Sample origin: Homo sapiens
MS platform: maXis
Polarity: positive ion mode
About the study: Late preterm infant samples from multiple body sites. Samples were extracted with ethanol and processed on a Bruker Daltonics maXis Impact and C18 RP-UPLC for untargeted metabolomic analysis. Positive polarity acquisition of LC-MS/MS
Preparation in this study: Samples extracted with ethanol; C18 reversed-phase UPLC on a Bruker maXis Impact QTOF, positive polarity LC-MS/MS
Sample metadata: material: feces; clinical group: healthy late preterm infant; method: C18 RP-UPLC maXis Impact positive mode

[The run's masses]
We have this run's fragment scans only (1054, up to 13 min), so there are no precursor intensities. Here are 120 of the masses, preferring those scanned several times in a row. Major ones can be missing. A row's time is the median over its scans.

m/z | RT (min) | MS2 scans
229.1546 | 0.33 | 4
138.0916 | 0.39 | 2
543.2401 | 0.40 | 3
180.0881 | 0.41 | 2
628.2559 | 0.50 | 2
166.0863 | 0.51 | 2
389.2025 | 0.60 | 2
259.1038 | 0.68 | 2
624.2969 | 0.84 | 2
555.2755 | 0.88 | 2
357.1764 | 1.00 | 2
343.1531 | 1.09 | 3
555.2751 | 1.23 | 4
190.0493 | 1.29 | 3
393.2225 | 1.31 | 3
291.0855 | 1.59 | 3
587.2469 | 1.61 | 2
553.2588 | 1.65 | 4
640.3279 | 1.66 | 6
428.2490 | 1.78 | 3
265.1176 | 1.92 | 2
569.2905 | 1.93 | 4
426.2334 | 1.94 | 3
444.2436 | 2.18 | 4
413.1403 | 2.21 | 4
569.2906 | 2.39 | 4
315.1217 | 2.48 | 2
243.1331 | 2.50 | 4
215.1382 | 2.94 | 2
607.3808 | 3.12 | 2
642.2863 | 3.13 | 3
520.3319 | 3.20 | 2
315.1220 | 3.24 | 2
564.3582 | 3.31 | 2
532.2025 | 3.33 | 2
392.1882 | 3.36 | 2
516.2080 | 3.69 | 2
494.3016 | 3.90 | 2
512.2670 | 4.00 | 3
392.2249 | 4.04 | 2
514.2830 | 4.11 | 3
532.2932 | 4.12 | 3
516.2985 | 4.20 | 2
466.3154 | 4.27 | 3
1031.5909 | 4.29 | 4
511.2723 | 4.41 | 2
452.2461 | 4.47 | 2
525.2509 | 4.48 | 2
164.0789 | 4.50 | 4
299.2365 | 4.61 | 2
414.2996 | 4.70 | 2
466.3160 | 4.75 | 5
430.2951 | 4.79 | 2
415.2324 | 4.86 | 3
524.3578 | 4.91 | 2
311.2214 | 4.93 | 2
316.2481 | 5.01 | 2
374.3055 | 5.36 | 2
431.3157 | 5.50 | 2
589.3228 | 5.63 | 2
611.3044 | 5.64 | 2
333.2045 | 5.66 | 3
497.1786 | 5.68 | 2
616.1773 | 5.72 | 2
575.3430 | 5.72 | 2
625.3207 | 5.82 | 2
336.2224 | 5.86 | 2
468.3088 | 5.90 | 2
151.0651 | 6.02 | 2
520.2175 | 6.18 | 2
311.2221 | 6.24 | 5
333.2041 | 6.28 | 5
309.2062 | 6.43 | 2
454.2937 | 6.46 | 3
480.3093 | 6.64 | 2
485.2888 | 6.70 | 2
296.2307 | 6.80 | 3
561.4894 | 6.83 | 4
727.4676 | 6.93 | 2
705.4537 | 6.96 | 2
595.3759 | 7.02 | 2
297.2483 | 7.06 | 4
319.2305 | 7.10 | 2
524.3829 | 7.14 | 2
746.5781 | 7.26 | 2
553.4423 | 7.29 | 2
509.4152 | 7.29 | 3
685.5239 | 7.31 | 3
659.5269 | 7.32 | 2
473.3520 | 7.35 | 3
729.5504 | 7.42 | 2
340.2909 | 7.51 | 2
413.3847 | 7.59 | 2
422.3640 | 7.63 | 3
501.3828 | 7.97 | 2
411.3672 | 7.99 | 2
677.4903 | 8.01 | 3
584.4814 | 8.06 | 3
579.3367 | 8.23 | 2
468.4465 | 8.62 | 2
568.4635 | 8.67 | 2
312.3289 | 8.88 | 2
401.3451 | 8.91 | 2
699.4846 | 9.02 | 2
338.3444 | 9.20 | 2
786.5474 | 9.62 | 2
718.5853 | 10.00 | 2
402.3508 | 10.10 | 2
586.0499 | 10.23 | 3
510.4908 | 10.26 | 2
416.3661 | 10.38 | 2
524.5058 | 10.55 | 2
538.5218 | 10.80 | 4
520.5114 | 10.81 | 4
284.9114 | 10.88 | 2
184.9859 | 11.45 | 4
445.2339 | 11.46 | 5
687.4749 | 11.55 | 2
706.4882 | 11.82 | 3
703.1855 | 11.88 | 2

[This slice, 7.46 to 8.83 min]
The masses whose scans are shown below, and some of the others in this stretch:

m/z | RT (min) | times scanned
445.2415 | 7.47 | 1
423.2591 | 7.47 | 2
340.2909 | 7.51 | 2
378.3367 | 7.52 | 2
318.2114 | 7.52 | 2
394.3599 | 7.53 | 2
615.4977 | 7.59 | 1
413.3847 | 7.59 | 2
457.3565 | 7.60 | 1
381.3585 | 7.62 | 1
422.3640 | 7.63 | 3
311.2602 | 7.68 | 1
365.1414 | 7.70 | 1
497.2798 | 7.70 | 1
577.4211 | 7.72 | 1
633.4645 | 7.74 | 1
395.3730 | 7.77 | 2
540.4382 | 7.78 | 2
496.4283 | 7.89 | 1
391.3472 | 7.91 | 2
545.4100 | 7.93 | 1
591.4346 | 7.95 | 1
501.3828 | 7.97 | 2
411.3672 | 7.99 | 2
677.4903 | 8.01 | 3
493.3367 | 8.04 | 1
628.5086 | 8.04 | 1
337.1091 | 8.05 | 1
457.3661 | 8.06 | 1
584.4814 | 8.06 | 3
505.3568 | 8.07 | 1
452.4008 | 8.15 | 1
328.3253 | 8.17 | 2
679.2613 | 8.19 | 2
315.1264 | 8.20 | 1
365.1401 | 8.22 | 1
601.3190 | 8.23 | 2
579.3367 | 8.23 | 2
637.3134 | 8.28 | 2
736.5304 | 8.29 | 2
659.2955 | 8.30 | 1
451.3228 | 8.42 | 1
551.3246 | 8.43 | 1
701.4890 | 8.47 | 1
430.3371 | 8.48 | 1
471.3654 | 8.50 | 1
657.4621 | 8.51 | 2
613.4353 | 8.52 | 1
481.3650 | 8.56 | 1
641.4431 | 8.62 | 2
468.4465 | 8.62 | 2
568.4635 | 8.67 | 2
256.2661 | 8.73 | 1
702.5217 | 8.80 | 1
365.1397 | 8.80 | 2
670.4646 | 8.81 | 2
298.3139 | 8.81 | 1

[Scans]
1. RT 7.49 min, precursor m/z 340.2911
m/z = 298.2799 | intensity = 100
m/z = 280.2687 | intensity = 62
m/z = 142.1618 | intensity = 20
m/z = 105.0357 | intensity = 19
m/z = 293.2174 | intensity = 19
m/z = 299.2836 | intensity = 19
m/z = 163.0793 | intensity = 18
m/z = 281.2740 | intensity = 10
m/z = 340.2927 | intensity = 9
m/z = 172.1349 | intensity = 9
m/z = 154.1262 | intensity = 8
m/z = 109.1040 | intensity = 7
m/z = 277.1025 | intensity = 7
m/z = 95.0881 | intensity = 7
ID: Neutral losses: C2H2O to 298.2799, C2H4O2 to 280.2687.

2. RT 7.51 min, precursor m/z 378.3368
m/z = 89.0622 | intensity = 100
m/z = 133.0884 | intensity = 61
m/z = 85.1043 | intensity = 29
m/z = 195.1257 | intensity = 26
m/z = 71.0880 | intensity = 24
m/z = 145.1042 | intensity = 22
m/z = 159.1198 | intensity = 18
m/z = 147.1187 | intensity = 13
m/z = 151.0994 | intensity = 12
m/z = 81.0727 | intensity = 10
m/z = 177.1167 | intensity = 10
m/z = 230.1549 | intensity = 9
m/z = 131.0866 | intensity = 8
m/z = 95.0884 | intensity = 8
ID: By mass alone: 131.0866 C10H11+.

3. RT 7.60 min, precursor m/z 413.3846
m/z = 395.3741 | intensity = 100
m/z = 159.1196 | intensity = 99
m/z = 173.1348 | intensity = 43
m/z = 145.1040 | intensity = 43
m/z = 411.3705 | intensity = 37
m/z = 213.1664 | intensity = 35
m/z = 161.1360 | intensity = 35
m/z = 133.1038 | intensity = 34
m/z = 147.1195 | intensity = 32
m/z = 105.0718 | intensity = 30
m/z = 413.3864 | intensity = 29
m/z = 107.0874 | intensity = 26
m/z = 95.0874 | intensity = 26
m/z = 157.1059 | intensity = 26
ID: Neutral losses: H2O to 395.3741.

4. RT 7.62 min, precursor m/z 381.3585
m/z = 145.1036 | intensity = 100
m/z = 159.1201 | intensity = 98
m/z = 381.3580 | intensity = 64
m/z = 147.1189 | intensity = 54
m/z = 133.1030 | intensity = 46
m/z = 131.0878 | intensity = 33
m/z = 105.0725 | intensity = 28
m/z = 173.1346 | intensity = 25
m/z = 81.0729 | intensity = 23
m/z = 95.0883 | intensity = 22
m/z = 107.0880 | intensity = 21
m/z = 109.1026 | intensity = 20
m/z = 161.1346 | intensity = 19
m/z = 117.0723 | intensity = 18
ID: By mass alone: 109.1026 C8H13+.

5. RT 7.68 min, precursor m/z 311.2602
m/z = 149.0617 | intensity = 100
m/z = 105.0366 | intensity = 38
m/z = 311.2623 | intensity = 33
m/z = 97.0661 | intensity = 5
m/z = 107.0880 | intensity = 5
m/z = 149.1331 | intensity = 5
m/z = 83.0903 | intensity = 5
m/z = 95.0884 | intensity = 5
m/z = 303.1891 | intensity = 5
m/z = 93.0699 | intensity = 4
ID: By mass alone: 149.1331 C11H17+, 97.0661 C6H9O+.

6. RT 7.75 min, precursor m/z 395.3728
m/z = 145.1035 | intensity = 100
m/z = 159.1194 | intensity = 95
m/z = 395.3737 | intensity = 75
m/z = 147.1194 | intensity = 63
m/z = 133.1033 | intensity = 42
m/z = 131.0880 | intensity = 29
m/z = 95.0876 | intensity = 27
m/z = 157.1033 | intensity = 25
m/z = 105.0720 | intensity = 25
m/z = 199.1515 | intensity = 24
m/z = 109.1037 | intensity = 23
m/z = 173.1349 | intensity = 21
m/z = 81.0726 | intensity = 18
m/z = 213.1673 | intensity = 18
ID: No confident match or formula.

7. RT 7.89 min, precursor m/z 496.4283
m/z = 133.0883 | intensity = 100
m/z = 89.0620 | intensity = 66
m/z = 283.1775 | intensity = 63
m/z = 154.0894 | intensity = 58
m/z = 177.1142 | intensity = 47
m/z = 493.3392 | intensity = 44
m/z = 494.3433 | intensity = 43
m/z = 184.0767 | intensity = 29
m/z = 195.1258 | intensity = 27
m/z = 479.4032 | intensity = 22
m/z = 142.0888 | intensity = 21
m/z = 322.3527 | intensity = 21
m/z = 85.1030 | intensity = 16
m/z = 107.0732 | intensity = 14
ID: Neutral losses: NH3 to 479.4032.

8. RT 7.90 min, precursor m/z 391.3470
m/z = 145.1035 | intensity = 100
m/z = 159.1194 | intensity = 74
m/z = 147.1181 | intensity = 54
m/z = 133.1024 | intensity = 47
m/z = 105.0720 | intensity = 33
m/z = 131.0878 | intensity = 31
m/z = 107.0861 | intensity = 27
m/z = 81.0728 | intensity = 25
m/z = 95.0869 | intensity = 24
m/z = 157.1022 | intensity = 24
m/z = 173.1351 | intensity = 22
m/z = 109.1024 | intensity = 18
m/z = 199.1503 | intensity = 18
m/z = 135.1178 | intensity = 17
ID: By mass alone: 157.1022 C12H13+, 147.1181 C11H15+, 135.1178 C10H15+, 133.1024 C10H13+, 109.1024 C8H13+, 107.0861 C8H11+, 95.0869 C7H11+.

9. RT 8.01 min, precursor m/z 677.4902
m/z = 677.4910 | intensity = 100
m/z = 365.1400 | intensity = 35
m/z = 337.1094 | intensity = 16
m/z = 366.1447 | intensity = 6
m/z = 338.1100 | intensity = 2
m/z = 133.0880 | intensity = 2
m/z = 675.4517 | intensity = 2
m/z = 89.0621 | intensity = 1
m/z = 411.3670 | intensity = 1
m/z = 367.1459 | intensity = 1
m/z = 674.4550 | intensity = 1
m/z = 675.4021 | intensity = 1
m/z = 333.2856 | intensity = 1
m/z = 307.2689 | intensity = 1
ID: Tentative composition C38H70NaO8+. This ion alone may not settle the call.

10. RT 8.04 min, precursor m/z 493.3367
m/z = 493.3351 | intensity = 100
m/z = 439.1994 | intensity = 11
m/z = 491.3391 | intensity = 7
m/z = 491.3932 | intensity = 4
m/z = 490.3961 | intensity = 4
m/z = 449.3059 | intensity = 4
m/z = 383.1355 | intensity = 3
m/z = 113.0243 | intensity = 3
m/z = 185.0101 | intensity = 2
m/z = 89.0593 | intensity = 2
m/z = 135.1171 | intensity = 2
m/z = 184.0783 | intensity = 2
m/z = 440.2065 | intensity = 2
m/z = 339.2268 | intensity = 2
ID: By mass alone: 135.1171 C10H15+, 113.0243 C5H5O3+, 89.0593 C4H9O2+.

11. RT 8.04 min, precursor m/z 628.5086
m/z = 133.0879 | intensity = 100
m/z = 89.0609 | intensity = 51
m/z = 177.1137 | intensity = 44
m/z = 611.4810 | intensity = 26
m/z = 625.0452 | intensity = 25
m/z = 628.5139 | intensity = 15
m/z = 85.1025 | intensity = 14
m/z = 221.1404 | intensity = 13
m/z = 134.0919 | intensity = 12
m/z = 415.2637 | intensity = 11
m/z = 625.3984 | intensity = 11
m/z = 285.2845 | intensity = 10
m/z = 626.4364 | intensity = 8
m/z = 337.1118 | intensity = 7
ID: Neutral losses: NH3 to 611.4810. By mass alone: 89.0609 C4H9O2+, 85.1025 C6H13+.

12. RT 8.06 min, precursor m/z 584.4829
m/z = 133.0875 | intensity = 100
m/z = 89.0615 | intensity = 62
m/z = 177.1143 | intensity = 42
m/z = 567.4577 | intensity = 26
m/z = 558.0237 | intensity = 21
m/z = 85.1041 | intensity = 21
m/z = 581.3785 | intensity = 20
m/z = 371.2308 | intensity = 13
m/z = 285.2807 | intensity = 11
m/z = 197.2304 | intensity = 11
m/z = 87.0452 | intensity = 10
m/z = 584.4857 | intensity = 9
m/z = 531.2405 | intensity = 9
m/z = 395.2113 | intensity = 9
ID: Tentative composition C34H66NO6+. The call may need more than this one scan.
Peak assignments:
  584.4857: C34H66NO6+ (precursor)
  567.4577: C34H63O6+ (NH3 lost)
  285.2807: C18H37O2+
  87.0452: C4H7O2+

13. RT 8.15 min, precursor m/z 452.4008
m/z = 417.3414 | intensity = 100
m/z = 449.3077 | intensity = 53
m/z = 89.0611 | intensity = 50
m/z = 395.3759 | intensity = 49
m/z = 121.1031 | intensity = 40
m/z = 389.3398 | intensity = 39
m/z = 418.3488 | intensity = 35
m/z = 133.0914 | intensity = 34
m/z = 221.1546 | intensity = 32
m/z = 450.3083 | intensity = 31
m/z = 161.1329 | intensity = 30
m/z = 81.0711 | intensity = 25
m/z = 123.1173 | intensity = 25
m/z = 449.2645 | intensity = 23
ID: By mass alone: 161.1329 C12H17+, 123.1173 C9H15+, 89.0611 C4H9O2+, 81.0711 C6H9+.

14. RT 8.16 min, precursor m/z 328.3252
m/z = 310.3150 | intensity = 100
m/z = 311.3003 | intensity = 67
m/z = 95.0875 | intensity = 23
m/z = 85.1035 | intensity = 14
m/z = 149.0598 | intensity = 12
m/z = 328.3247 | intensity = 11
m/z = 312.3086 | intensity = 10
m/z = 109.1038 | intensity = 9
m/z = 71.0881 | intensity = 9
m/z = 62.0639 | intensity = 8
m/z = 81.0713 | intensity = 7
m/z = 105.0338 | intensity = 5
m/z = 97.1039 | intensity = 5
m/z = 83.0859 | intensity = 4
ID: Neutral losses: NH3 to 311.3003, H2O to 310.3150. By mass alone: 81.0713 C6H9+.

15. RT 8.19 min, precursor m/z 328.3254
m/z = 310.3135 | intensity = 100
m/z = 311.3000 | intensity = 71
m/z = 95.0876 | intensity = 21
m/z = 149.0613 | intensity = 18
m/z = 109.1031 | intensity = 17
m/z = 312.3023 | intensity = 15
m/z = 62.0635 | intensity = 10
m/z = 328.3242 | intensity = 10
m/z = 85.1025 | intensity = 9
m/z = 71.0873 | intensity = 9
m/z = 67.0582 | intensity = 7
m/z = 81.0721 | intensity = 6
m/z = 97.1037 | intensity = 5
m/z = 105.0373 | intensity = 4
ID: Neutral losses: NH3 to 311.3000, H2O to 310.3135. By mass alone: 85.1025 C6H13+.

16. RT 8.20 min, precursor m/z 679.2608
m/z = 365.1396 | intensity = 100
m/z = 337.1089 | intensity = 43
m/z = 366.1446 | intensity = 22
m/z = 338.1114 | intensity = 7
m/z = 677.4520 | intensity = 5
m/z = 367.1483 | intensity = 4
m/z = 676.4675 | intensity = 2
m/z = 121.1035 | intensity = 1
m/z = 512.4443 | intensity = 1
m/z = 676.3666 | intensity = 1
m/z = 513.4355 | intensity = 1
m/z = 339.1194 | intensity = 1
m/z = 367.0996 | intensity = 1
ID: Tentative formulas, best first: C33H43O15+, score 0.48.

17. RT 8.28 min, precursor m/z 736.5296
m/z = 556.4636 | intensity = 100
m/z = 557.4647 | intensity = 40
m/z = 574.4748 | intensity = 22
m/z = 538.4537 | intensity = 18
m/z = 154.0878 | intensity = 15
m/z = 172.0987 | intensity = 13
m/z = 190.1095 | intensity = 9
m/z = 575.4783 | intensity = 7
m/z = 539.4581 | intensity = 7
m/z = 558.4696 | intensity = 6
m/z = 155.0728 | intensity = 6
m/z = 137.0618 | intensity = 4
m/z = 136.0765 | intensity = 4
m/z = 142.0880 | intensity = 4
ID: Neutral losses: C6H10O5 to 574.4748, C6H12O6 to 556.4636. By mass alone: 154.0878 C8H12NO2+.

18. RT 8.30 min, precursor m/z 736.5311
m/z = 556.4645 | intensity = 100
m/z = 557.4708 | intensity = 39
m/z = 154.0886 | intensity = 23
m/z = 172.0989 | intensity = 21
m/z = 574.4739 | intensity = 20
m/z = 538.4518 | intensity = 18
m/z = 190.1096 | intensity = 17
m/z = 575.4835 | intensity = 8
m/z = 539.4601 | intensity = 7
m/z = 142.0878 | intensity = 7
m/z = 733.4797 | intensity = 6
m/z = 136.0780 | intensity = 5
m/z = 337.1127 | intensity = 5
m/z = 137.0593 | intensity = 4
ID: Neutral losses: C6H12O6 to 556.4645. By mass alone: 142.0878 C7H12NO2+.

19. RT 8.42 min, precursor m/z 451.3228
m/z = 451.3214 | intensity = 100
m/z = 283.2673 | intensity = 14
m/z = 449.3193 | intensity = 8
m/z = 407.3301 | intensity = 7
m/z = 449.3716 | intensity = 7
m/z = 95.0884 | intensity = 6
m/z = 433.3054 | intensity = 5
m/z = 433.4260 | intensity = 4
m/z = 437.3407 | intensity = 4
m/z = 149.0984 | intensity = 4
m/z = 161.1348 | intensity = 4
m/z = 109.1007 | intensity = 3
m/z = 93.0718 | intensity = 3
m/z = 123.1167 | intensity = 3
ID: Tentative composition C30H43O3+. This scan alone may not settle the call.

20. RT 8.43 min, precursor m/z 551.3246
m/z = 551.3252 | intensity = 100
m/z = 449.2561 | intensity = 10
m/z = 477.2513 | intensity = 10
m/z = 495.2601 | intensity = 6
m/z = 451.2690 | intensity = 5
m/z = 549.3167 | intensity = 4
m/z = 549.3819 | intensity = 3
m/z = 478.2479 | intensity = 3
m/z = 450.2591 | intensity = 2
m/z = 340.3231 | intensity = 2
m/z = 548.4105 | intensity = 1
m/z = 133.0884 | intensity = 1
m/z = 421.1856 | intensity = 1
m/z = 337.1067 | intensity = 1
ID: Likely formula C33H43FN2O4 ([M+H]+, ion C33H44FN2O4+). This scan alone may not settle the call.
Candidates for C33H43FN2O4 [M+H]+, with the chance of each:
  Cc1nc2c(cc(C3CCC(C)(C)CC3)n2C)c(-c2cc(F)c3c(c2C)CCCO3)c1C(OC(C)(C)C)C(=O)O 27%
  something else 73%
Peak assignments:
  551.3252: C33H44FN2O4+ (precursor)
  477.2513: C29H34FN2O3+ (C4H10O lost)

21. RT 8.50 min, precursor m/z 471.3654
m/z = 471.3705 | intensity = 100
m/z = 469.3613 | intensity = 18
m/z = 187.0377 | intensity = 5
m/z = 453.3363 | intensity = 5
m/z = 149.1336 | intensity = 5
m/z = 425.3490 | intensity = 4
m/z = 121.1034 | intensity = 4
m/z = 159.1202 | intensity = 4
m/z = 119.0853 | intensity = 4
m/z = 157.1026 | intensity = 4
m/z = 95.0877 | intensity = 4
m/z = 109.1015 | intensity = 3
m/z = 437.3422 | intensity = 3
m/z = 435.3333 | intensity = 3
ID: By mass alone: 149.1336 C11H17+, 109.1015 C8H13+.

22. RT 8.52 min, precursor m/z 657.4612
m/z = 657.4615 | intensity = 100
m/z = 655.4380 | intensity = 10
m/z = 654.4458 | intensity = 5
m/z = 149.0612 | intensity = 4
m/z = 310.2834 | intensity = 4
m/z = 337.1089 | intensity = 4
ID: Tentative composition C34H66NaO10+. This scan alone may not settle the call.

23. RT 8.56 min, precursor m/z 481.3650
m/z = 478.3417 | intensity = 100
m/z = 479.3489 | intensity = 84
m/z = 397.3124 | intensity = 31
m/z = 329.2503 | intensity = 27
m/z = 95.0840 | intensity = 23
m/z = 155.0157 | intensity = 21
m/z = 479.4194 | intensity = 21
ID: Tentative formulas, best first: C30H50NaO3+, score 0.19.

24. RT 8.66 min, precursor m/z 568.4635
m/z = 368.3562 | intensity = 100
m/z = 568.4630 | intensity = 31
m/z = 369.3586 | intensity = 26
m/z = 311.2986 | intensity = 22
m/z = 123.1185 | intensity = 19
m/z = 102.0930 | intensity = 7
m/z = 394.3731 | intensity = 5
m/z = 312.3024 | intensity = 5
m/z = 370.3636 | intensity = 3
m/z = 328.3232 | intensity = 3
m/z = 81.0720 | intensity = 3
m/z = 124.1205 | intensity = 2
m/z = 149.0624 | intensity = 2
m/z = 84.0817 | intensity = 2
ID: Likely formula C33H61NO6 ([M+H]+, ion C33H62NO6+).
Candidates for C33H61NO6 [M+H]+, with the chance of each:
  CCCCCCCCCCCCCCCCCC(=O)OCCN1C(C)(C)CC(OC(=O)CCC(=O)O)CC1(C)C (in silico) 22%
  something else 78%
Peak assignments:
  568.4630: C33H62NO6+ (precursor)
  368.3562: C23H46NO2+
  123.1185: C9H15+

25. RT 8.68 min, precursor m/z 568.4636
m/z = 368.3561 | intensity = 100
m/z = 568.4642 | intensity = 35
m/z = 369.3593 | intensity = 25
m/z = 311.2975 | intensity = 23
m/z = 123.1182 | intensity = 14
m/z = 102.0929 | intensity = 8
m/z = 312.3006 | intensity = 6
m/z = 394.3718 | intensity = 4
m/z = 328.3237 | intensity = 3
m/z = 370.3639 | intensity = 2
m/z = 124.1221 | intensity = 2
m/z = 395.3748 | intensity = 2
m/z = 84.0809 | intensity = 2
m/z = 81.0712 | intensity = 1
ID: Likely formula C33H61NO6 ([M+H]+, ion C33H62NO6+).
Candidates for C33H61NO6 [M+H]+, with the chance of each:
  CCCCCCCCCCCCCCCCCC(=O)OCCN1C(C)(C)CC(OC(=O)CCC(=O)O)CC1(C)C (in silico) 22%
  something else 78%
Peak assignments:
  568.4642: C33H62NO6+ (precursor)
  394.3718: C25H48NO2+
  368.3561: C23H46NO2+
  311.2975: C20H39O2+
  123.1182: C9H15+
  102.0929: C5H12NO+

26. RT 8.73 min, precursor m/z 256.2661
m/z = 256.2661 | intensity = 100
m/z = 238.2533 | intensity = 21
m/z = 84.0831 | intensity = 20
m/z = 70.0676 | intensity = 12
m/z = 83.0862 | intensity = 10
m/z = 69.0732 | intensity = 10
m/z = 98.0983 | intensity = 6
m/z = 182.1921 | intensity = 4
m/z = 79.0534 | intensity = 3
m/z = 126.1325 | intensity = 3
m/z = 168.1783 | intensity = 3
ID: Ion formula C16H34NO+; adduct and structure open. This scan alone may not settle the call.

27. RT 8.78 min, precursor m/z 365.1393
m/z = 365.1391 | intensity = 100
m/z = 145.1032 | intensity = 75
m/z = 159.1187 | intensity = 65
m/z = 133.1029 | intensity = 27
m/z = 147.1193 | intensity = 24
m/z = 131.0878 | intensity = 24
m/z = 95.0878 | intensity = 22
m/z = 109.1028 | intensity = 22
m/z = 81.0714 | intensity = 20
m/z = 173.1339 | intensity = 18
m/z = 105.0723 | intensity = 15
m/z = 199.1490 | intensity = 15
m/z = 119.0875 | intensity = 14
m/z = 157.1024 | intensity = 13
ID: Tentative composition C20H22NaO5+. This scan alone may not settle the call. Much of the strong signal is not assigned to this ion.

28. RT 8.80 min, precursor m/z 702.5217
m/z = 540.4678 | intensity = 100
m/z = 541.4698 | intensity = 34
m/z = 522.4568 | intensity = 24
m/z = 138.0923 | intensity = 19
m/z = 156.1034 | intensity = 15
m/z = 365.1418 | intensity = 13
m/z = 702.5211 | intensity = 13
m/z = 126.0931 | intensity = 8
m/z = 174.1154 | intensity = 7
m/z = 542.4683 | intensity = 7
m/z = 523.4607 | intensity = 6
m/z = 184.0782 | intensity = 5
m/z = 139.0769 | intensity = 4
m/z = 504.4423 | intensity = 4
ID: Neutral losses: C6H10O5 to 540.4678, C6H12O6 to 522.4568. By mass alone: 156.1034 C8H14NO2+.

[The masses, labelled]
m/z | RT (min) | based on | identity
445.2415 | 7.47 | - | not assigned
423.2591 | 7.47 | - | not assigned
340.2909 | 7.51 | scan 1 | not assigned
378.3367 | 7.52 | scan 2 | not assigned
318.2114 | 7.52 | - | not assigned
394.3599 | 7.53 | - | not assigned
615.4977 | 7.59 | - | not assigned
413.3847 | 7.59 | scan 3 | not assigned
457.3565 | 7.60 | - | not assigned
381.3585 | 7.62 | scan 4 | not assigned
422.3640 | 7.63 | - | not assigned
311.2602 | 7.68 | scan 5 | not assigned
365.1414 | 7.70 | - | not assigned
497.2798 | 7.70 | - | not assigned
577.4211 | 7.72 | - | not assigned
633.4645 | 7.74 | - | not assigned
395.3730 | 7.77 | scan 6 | not assigned
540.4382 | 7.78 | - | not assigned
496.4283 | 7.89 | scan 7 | not assigned
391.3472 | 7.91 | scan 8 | not assigned
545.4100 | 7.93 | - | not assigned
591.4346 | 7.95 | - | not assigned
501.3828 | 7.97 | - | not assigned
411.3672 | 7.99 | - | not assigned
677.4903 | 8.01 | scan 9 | tentatively C38H70NaO8+
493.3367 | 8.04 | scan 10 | not assigned
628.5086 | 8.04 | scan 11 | not assigned
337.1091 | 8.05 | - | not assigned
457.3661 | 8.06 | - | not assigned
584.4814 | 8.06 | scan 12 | tentatively C34H66NO6+
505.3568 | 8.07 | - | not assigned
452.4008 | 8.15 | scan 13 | not assigned
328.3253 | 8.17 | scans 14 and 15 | not assigned
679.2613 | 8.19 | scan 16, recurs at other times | not assigned (perhaps background, or a peak's tail)
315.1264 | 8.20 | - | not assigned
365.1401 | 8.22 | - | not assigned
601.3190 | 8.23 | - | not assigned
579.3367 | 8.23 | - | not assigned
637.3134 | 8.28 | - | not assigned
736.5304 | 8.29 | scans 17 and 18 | not assigned
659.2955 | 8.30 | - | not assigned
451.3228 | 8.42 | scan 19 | tentatively C30H43O3+
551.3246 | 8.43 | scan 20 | probably C33H43FN2O4 [M+H]+
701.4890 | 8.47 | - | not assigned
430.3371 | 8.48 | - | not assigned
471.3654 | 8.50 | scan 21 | not assigned
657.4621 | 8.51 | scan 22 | tentatively C34H66NaO10+
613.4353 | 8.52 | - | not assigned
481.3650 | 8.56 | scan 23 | not assigned
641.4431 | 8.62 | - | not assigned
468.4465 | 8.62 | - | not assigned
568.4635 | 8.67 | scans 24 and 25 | probably C33H61NO6 [M+H]+
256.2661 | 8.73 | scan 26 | probably C16H34NO+
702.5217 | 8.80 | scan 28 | not assigned
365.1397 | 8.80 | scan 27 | tentatively C20H22NaO5+ (the spectrum may be mixed)
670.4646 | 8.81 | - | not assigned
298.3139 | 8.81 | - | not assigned